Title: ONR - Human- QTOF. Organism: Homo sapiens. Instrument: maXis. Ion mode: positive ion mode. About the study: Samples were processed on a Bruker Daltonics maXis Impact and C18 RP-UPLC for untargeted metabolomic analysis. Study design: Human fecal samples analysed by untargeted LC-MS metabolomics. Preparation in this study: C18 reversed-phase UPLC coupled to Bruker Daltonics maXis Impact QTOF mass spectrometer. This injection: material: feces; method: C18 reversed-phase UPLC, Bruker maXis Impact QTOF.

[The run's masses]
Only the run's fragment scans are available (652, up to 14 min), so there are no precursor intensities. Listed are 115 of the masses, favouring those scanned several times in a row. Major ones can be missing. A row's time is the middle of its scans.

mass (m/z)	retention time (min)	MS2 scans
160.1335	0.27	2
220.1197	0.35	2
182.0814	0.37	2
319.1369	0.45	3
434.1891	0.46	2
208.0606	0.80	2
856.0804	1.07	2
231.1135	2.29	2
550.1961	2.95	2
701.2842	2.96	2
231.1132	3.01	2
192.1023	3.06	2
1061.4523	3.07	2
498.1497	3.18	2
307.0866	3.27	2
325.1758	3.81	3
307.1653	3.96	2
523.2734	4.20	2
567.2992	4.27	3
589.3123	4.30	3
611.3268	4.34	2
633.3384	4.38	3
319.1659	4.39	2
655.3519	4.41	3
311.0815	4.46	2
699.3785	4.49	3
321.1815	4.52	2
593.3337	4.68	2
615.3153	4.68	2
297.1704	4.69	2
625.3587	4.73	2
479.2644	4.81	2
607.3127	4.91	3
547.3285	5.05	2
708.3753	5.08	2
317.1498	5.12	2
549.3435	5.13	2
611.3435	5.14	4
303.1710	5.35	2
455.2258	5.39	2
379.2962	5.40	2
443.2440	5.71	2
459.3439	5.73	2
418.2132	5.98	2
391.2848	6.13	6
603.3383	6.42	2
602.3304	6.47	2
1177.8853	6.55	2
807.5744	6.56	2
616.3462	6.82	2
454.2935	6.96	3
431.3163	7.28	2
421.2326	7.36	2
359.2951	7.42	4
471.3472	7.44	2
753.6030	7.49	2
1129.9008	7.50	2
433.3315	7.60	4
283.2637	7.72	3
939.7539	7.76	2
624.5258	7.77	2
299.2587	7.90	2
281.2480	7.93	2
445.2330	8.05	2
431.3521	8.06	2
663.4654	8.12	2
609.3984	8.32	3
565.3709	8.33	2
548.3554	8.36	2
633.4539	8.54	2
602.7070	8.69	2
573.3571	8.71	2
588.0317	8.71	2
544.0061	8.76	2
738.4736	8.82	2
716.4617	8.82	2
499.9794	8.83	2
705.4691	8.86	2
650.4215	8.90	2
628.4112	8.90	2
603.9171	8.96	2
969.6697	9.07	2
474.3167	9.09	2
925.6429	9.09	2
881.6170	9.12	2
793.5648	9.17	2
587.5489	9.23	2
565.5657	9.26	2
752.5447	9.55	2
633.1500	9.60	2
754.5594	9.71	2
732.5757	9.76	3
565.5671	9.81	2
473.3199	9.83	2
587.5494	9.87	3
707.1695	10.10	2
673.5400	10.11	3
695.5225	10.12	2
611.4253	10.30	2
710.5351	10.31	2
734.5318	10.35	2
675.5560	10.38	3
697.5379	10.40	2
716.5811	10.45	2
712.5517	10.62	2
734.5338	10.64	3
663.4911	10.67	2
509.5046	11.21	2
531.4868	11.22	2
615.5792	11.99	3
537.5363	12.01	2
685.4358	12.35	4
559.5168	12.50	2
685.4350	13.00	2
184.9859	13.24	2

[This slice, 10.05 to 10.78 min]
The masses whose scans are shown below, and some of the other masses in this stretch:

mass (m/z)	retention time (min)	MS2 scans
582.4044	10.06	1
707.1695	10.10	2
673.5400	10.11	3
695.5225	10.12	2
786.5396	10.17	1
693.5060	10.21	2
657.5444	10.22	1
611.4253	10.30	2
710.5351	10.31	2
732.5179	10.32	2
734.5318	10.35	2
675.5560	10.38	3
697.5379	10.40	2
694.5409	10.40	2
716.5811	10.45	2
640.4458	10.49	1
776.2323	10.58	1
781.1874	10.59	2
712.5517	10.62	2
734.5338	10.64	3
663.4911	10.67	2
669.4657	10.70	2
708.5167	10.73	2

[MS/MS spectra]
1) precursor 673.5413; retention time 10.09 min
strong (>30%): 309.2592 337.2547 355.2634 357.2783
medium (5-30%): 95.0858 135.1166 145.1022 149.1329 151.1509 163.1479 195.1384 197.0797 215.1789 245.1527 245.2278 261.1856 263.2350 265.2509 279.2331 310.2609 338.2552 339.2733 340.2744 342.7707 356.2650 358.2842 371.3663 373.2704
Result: Likely CCCCCCCCC=CCCCCCCCC(=O)OC1CCC2(C)C(C1)CC(O)C1C2CC(O)C2(C)C(C(C)CCC(=O)O)CCC12 or a close isomer (C42H72O6, [M+H]+). Likely class: Steroids and steroid derivatives.
Peaks: m/z 95.0858 C7H11+; m/z 135.1166 C10H15+; m/z 145.1022 C11H13+; m/z 149.1329 C11H17+; m/z 163.1479 C12H19+; m/z 195.1384 C12H19O2+; m/z 215.1789 C16H23+; m/z 245.2278 C18H29+; m/z 261.1856 C17H25O2+; m/z 279.2331 C18H31O2+; m/z 309.2592 C23H33+; m/z 337.2547 C24H33O+; m/z 355.2634 C24H35O2+; m/z 357.2783 C24H37O2+
Structure candidates for C42H72O6 [M+H]+, most likely first: CCCCCCCCC=CCCCCCCCC(=O)OC1CCC2(C)C(C1)CC(O)C1C2CC(O)C2(C)C(C(C)CCC(=O)O)CCC12 (0.08); CCCCCCC(O)CC=CCCCCCCCC(=O)OC1CCC2(C)C(CCC3C2CC(O)C2(C)C(C(C)CCC(=O)O)CCC32)C1 (in silico) (0.03); something else (0.89)

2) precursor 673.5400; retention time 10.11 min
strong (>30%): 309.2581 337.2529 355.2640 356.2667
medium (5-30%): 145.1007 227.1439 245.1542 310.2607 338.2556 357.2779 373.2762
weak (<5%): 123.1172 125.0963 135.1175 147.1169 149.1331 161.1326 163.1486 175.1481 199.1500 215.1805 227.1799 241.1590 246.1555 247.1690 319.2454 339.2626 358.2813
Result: C42H73O6+; most likely C42H72O6 as [M+H]+. No structure assigned. Likely class: Steroids and steroid derivatives.
Peaks: m/z 135.1175 C10H15+; m/z 145.1007 C11H13+; m/z 147.1169 C11H15+; m/z 163.1486 C12H19+; m/z 227.1439 C16H19O+; m/z 245.1542 C16H21O2+; m/z 309.2581 C23H33+; m/z 337.2529 C24H33O+; m/z 355.2640 C24H35O2+; m/z 373.2762 C24H37O3+
Structure candidates for C42H72O6 [M+H]+, most likely first: CCCCCCC(O)CCCCCCCCCCC(=O)OC1CCC2(C)C(CCC3C2CC(=O)C2(C)C(C(C)CCC(=O)O)CCC32)C1 (in silico) (0.09); CCCCCCCCC=CCCCCCCCC(=O)OC1CCC2(C)C(C1)CC(O)C1C2CC(O)C2(C)C(C(C)CCC(=O)O)CCC12 (0.07); something else (0.84)

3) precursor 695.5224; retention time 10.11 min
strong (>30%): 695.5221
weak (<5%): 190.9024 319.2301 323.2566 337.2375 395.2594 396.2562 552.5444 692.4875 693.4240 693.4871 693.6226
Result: Comes out with scan 1, and together they fit one molecule, C42H72O6, as [M+H]+ there and [M+Na]+ here. That would make the ion C42H72NaO6+.

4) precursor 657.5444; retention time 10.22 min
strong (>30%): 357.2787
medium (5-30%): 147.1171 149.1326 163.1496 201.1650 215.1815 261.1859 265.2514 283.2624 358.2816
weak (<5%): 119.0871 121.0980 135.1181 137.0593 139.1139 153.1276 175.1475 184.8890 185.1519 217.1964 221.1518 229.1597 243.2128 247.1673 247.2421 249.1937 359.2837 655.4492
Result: Tentative composition C42H73O5+. This ion alone may not settle the call.
Peaks: m/z 135.1181 C10H15+; m/z 147.1171 C11H15+; m/z 149.1326 C11H17+; m/z 153.1276 C10H17O+; m/z 175.1475 C13H19+; m/z 201.1650 C15H21+; m/z 261.1859 C17H25O2+; m/z 357.2787 C24H37O2+

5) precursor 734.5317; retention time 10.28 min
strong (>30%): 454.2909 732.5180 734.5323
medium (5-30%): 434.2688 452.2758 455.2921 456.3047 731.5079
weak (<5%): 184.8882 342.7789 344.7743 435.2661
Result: Ion formula C44H73NNaO6+; adduct and structure open. This ion alone may not settle the call.

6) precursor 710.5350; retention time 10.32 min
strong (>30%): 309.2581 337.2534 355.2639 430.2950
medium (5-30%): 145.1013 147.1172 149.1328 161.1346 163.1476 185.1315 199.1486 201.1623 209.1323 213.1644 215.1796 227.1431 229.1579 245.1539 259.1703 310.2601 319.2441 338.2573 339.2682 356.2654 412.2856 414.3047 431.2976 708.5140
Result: C44H72NO6+; most likely C44H71NO6 as [M+H]+. No structure assigned.
Peaks: m/z 145.1013 C11H13+; m/z 147.1172 C11H15+; m/z 149.1328 C11H17+; m/z 163.1476 C12H19+; m/z 199.1486 C15H19+; m/z 209.1323 C16H17+; m/z 213.1644 C16H21+; m/z 215.1796 C16H23+; m/z 227.1431 C16H19O+; m/z 245.1539 C16H21O2+; m/z 259.1703 C17H23O2+; m/z 309.2581 C23H33+; m/z 319.2441 C24H31+; m/z 337.2534 C24H33O+; m/z 339.2682 C24H35O+; m/z 355.2639 C24H35O2+; m/z 412.2856 C26H38NO3+; m/z 430.2950 C26H40NO4+
Structure candidates for C44H71NO6 [M+H]+, most likely first: CCCCCC=CCC=CCCCCCCCC(=O)OC1CCC2(C)C(CCC3C2CC(=O)C2(C)C(C(C)CCC(=O)NCC(=O)O)CCC32)C1 (in silico) (0.21); something else (0.79)

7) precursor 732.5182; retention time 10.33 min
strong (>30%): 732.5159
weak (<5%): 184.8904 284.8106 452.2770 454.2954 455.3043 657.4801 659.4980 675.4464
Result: Appears at about the same time as scan 6, and together they fit one molecule, C44H71NO6, as [M+H]+ there and [M+Na]+ here. The ion is then C44H71NNaO6+.
Peaks: m/z 452.2770 C26H39NNaO4+; m/z 455.3043 C28H41NO4+•; m/z 675.4464 C40H62NNaO6+•; m/z 732.5159 C44H71NNaO6+ precursor

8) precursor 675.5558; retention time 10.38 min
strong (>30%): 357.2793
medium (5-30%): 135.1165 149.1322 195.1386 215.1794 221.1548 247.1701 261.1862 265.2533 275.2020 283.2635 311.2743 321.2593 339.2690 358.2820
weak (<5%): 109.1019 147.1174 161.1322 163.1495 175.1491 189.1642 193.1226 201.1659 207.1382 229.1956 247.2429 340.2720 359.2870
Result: Ion formula C42H75O6+; adduct and structure open. Likely class: Steroids and steroid derivatives.
Peaks: m/z 135.1165 C10H15+; m/z 147.1174 C11H15+; m/z 149.1322 C11H17+; m/z 163.1495 C12H19+; m/z 195.1386 C12H19O2+; m/z 215.1794 C16H23+; m/z 221.1548 C14H21O2+; m/z 247.1701 C16H23O2+; m/z 247.2429 C18H31+; m/z 261.1862 C17H25O2+; m/z 265.2533 C18H33O+; m/z 275.2020 C18H27O2+; m/z 283.2635 C18H35O2+; m/z 311.2743 C23H35+; m/z 321.2593 C24H33+; m/z 339.2690 C24H35O+; m/z 357.2793 C24H37O2+

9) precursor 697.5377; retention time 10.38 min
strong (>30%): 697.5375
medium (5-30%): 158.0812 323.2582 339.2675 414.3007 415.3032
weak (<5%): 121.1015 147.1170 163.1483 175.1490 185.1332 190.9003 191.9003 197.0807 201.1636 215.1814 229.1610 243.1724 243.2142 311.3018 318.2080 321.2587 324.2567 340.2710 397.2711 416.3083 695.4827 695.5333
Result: Tentative composition C42H74NaO6+. A better scan would help confirm this.

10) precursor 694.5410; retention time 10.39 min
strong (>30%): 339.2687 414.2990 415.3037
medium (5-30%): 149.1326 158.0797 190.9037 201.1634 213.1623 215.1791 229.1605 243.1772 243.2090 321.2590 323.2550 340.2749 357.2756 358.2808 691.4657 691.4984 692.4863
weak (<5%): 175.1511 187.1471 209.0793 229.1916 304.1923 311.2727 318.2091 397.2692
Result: Tentative composition C44H72NO5+. This ion alone may not settle the call.

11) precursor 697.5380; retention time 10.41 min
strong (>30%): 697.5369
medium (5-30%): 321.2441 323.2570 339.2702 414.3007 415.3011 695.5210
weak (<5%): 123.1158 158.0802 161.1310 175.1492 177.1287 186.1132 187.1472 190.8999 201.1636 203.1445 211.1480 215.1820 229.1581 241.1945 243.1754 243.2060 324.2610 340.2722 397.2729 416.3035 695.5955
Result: Tentative composition C42H74NaO6+. A better scan would help confirm this.

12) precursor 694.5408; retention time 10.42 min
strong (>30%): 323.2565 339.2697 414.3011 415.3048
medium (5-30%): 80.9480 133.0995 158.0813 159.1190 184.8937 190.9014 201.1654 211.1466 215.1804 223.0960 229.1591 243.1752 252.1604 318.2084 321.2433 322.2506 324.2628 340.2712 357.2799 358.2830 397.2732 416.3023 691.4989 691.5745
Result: [M+H-H2O]+ of C44H73NO6; a weak lead is CCCCCC=CCC=CCCCCCCCC(=O)OC1CCC2(C)C(CCC3C2CC(O)C2(C)C(C(C)CCC(=O)NCC(=O)O)CCC32)C1 or something close to it.
Peaks: m/z 158.0813 C7H12NO3+; m/z 215.1804 C16H23+; m/z 223.0960 C12H15O4+; m/z 229.1591 C16H21O+; m/z 243.1752 C17H23O+; m/z 252.1604 C14H22NO3+; m/z 318.2084 C19H28NO3+; m/z 321.2433 C20H33O3+; m/z 339.2697 C24H35O+; m/z 357.2799 C24H37O2+; m/z 397.2732 C26H37O3+; m/z 414.3011 C26H40NO3+

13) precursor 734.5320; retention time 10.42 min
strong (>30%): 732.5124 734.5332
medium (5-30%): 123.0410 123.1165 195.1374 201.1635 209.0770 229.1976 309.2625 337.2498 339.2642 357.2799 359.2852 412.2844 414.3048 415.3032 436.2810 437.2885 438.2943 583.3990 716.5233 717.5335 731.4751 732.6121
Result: Appears at about the same time as scan 12, and the two masses fit one molecule, C44H73NO6, as [M+H-H2O]+ there and [M+Na]+ here. From this scan alone: Tentative composition C41H72N3O8+.
Peaks: m/z 123.0410 C2H7N2O4+; m/z 123.1165 C9H15+; m/z 195.1374 C10H17N3O+•; m/z 201.1635 C15H21+; m/z 209.0770 C6H13N2O6+; m/z 337.2498 C19H33N2O3+; m/z 339.2642 C19H35N2O3+; m/z 357.2799 C24H37O2+; m/z 412.2844 C26H38NO3+; m/z 436.2810 C23H38N3O5+; m/z 437.2885 C20H41N2O8+; m/z 583.3990 C31H55N2O8+; m/z 716.5233 C41H70N3O7+ (loss of H2O); m/z 734.5332 C41H72N3O8+ precursor
Structure candidates for C41H71N3O8 [M+H]+, most likely first: CCCCCCCCOC(=O)CCC(C)C1CCC2C3C(OC(=O)CCN)CC4CC(OC(=O)CCN)CCC4(C)C3CC(OC(=O)CCN)C12C (0.10); something else (0.90)

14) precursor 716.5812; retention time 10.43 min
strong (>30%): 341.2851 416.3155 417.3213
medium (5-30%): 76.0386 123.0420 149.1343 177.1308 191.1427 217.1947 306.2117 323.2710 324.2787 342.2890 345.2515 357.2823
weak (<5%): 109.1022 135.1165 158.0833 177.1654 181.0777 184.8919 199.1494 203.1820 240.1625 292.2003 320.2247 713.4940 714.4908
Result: C44H78NO6+; most likely C44H77NO6 as [M+H]+. No structure assigned.
Peaks: m/z 76.0386 C2H6NO2+; m/z 109.1022 C8H13+; m/z 135.1165 C10H15+; m/z 191.1427 C13H19O+; m/z 217.1947 C16H25+; m/z 341.2851 C24H37O+; m/z 416.3155 C26H42NO3+
Structure candidates for C44H77NO6 [M+H]+, most likely first: CCCCCCC(O)CCCCCCCCCCC(=O)OC1CCC2(C)C(CCC3C2CCC2(C)C(C(C)CCC(=O)NCC(=O)O)CCC32)C1 (in silico) (0.17); something else (0.83)

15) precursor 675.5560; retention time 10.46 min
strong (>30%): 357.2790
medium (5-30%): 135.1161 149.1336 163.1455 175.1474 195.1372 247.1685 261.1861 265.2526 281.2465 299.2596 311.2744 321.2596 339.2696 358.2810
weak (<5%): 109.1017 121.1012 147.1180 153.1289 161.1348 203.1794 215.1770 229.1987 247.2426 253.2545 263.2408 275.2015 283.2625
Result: C42H75O6+; most likely C42H74O6 as [M+H]+. No structure assigned. Likely class: Steroids and steroid derivatives.
Peaks: m/z 109.1017 C8H13+; m/z 147.1180 C11H15+; m/z 149.1336 C11H17+; m/z 247.2426 C18H31+; m/z 261.1861 C17H25O2+; m/z 265.2526 C18H33O+; m/z 299.2596 C18H35O3+; m/z 311.2744 C23H35+; m/z 321.2596 C24H33+; m/z 339.2696 C24H35O+; m/z 357.2790 C24H37O2+
Structure candidates for C42H74O6 [M+H]+, most likely first: CCCCCCC(O)CCCCCCCCCCC(=O)OC1CCC2(C)C(CCC3C2CC(O)C2(C)C(C(C)CCC(=O)O)CCC32)C1 (in silico) (0.08); CCCCCCC(O)CCCCCCCCCCC(=O)OC1CCC2(C)C(C1)CC(O)C1C2CCC2(C)C(C(C)CCC(=O)O)CCC12 (in silico) (0.06); something else (0.86)

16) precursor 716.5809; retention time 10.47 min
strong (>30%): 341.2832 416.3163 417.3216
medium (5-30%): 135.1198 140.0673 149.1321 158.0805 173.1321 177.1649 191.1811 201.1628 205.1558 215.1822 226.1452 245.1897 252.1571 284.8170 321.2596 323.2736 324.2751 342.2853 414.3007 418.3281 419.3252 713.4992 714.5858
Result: C44H78NO6+; most likely C44H77NO6 as [M+H]+. No structure assigned. Likely class: Steroids and steroid derivatives.
Peaks: m/z 149.1321 C11H17+; m/z 158.0805 C7H12NO3+; m/z 173.1321 C13H17+; m/z 177.1649 C13H21+; m/z 226.1452 C12H20NO3+; m/z 245.1897 C17H25O+; m/z 321.2596 C24H33+; m/z 323.2736 C24H35+; m/z 341.2832 C24H37O+; m/z 414.3007 C26H40NO3+; m/z 416.3163 C26H42NO3+
Structure candidates for C44H77NO6 [M+H]+, most likely first: CCCCCCC(O)CCCCCCCCCCC(=O)OC1CCC2(C)C(CCC3C2CCC2(C)C(C(C)CCC(=O)NCC(=O)O)CCC32)C1 (in silico) (0.17); something else (0.83)

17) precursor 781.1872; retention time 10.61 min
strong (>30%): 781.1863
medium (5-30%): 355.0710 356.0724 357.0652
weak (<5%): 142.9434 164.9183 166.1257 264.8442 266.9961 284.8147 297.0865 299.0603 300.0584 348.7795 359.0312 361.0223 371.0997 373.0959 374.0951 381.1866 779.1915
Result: Reads as siloxane background ion. A better scan would help confirm this.

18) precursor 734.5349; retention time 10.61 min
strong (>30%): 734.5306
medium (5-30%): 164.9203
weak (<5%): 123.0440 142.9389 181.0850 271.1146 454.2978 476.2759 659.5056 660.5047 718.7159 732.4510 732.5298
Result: Ion formula C44H73NNaO6+; adduct and structure open. This ion alone may not settle the call.

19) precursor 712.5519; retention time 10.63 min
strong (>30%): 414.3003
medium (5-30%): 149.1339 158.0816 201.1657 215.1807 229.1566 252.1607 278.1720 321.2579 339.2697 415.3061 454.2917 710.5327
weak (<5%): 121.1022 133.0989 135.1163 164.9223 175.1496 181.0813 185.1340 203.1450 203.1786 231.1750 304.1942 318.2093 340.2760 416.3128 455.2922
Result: [M+H]+ of C44H73NO6; a weak lead is CCCCCC=CCC=CCCCCCCCC(=O)OC1CCC2(C)C(CCC3C2CC(O)C2(C)C(C(C)CCC(=O)NCC(=O)O)CCC32)C1 or something close to it. Likely class: Steroids and steroid derivatives.
Peaks: m/z 121.1022 C9H13+; m/z 158.0816 C7H12NO3+; m/z 215.1807 C16H23+; m/z 231.1750 C16H23O+; m/z 252.1607 C14H22NO3+; m/z 321.2579 C24H33+; m/z 339.2697 C24H35O+; m/z 414.3003 C26H40NO3+

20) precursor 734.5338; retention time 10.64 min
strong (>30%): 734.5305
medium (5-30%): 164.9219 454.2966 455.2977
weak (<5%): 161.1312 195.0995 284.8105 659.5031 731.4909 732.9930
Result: Comes out with scan 19, and together they fit one molecule, C44H73NO6, as [M+H]+ there and [M+Na]+ here. That would make the ion C44H73NNaO6+.

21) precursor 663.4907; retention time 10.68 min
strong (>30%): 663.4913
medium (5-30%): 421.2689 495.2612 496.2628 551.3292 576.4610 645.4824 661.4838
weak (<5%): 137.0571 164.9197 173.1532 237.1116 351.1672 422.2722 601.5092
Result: Ion formula C36H68N2NaO7+; adduct and structure open. A better scan would help confirm this.

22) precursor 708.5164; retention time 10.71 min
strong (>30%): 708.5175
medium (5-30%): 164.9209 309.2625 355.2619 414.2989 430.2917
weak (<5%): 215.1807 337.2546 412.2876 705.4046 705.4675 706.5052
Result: Tentative composition C42H71NNaO6+. This ion alone may not settle the call.

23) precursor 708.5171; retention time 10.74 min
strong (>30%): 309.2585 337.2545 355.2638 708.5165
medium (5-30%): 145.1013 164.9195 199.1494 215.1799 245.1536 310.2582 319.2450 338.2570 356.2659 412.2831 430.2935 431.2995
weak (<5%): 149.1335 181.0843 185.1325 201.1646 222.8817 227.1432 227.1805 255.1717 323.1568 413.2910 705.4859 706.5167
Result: C42H71NNaO6+; most likely C42H71NO6 as [M+Na]+. No structure assigned. Likely class: Steroids and steroid derivatives. This ion alone may not settle the call.
Peaks: m/z 145.1013 C11H13+; m/z 149.1335 C11H17+; m/z 181.0843 C8H14NaO3+; m/z 185.1325 C14H17+; m/z 199.1494 C15H19+; m/z 201.1646 C15H21+; m/z 215.1799 C16H23+; m/z 227.1432 C16H19O+; m/z 227.1805 C17H23+; m/z 245.1536 C16H21O2+; m/z 255.1717 C16H24NaO+; m/z 309.2585 C23H33+; m/z 337.2545 C24H33O+; m/z 355.2638 C24H35O2+; m/z 412.2831 C24H39NNaO3+; m/z 413.2910 C23H41O6+; m/z 430.2935 C24H41NNaO4+; m/z 708.5165 C42H71NNaO6+ precursor

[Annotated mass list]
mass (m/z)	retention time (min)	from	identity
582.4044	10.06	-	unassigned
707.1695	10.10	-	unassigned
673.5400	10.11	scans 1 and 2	likely CCCCCCCCC=CCCCCCCCC(=O)OC1CCC2(C)C(C1)CC(O)C1C2CC(O)C2(C)C(C(C)CCC(=O)O)CCC12 or an isomer, C42H72O6 [M+H]+
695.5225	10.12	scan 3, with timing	probably [M+Na]+ of the molecule that gives 673.5400 (C42H72O6)
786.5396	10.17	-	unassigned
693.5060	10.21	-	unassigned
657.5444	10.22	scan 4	tentatively C42H73O5+
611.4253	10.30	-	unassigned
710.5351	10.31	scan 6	probably C44H71NO6 [M+H]+
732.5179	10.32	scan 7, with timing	probably [M+Na]+ of the molecule that gives 710.5351 (C44H71NO6)
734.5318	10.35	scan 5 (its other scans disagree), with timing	probably [M+Na]+ of the molecule that gives 694.5409 (C44H73NO6)
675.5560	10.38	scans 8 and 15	probably C42H74O6 [M+H]+
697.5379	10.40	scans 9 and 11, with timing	probably [M+Na]+ of the molecule that gives 675.5560 (C42H74O6)
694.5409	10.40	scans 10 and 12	tentatively CCCCCC=CCC=CCCCCCCCC(=O)OC1CCC2(C)C(CCC3C2CC(O)C2(C)C(C(C)CCC(=O)NCC(=O)O)CCC32)C1 or an isomer, C44H73NO6 [M+H-H2O]+
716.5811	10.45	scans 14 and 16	probably C44H77NO6 [M+H]+
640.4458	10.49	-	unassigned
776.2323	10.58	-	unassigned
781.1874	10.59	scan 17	probably a siloxane background ion
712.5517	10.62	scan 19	tentatively CCCCCC=CCC=CCCCCCCCC(=O)OC1CCC2(C)C(CCC3C2CC(O)C2(C)C(C(C)CCC(=O)NCC(=O)O)CCC32)C1 or an isomer, C44H73NO6 [M+H]+
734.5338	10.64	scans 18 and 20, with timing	probably [M+Na]+ of the molecule that gives 712.5517 (C44H73NO6)
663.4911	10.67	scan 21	probably C36H68N2NaO7+
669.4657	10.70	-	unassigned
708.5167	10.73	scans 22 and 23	probably C42H71NO6 [M+Na]+

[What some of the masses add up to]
- At 10.11 min, 2 masses probably come from one molecule, likely CCCCCCCCC=CCCCCCCCC(=O)OC1CCC2(C)C(C1)CC(O)C1C2CC(O)C2(C)C(C(C)CCC(=O)O)CCC12 or an isomer (C42H72O6): 673.5400 [M+H]+ and 695.5225 [M+Na]+.
- At 10.31 min, 2 masses probably come from one molecule, C44H71NO6: 710.5351 [M+H]+ and 732.5179 [M+Na]+.
- At 10.38 min, 2 masses probably come from one molecule, C42H74O6: 675.5560 [M+H]+ and 697.5379 [M+Na]+.
- At 10.40 min, 2 masses probably come from one molecule, tentatively CCCCCC=CCC=CCCCCCCCC(=O)OC1CCC2(C)C(CCC3C2CC(O)C2(C)C(C(C)CCC(=O)NCC(=O)O)CCC32)C1 or an isomer (C44H73NO6): 694.5409 [M+H-H2O]+ and 734.5318 [M+Na]+.
- At 10.62 min, 2 masses probably come from one molecule, tentatively CCCCCC=CCC=CCCCCCCCC(=O)OC1CCC2(C)C(CCC3C2CC(O)C2(C)C(C(C)CCC(=O)NCC(=O)O)CCC32)C1 or an isomer (C44H73NO6): 712.5517 [M+H]+ and 734.5338 [M+Na]+.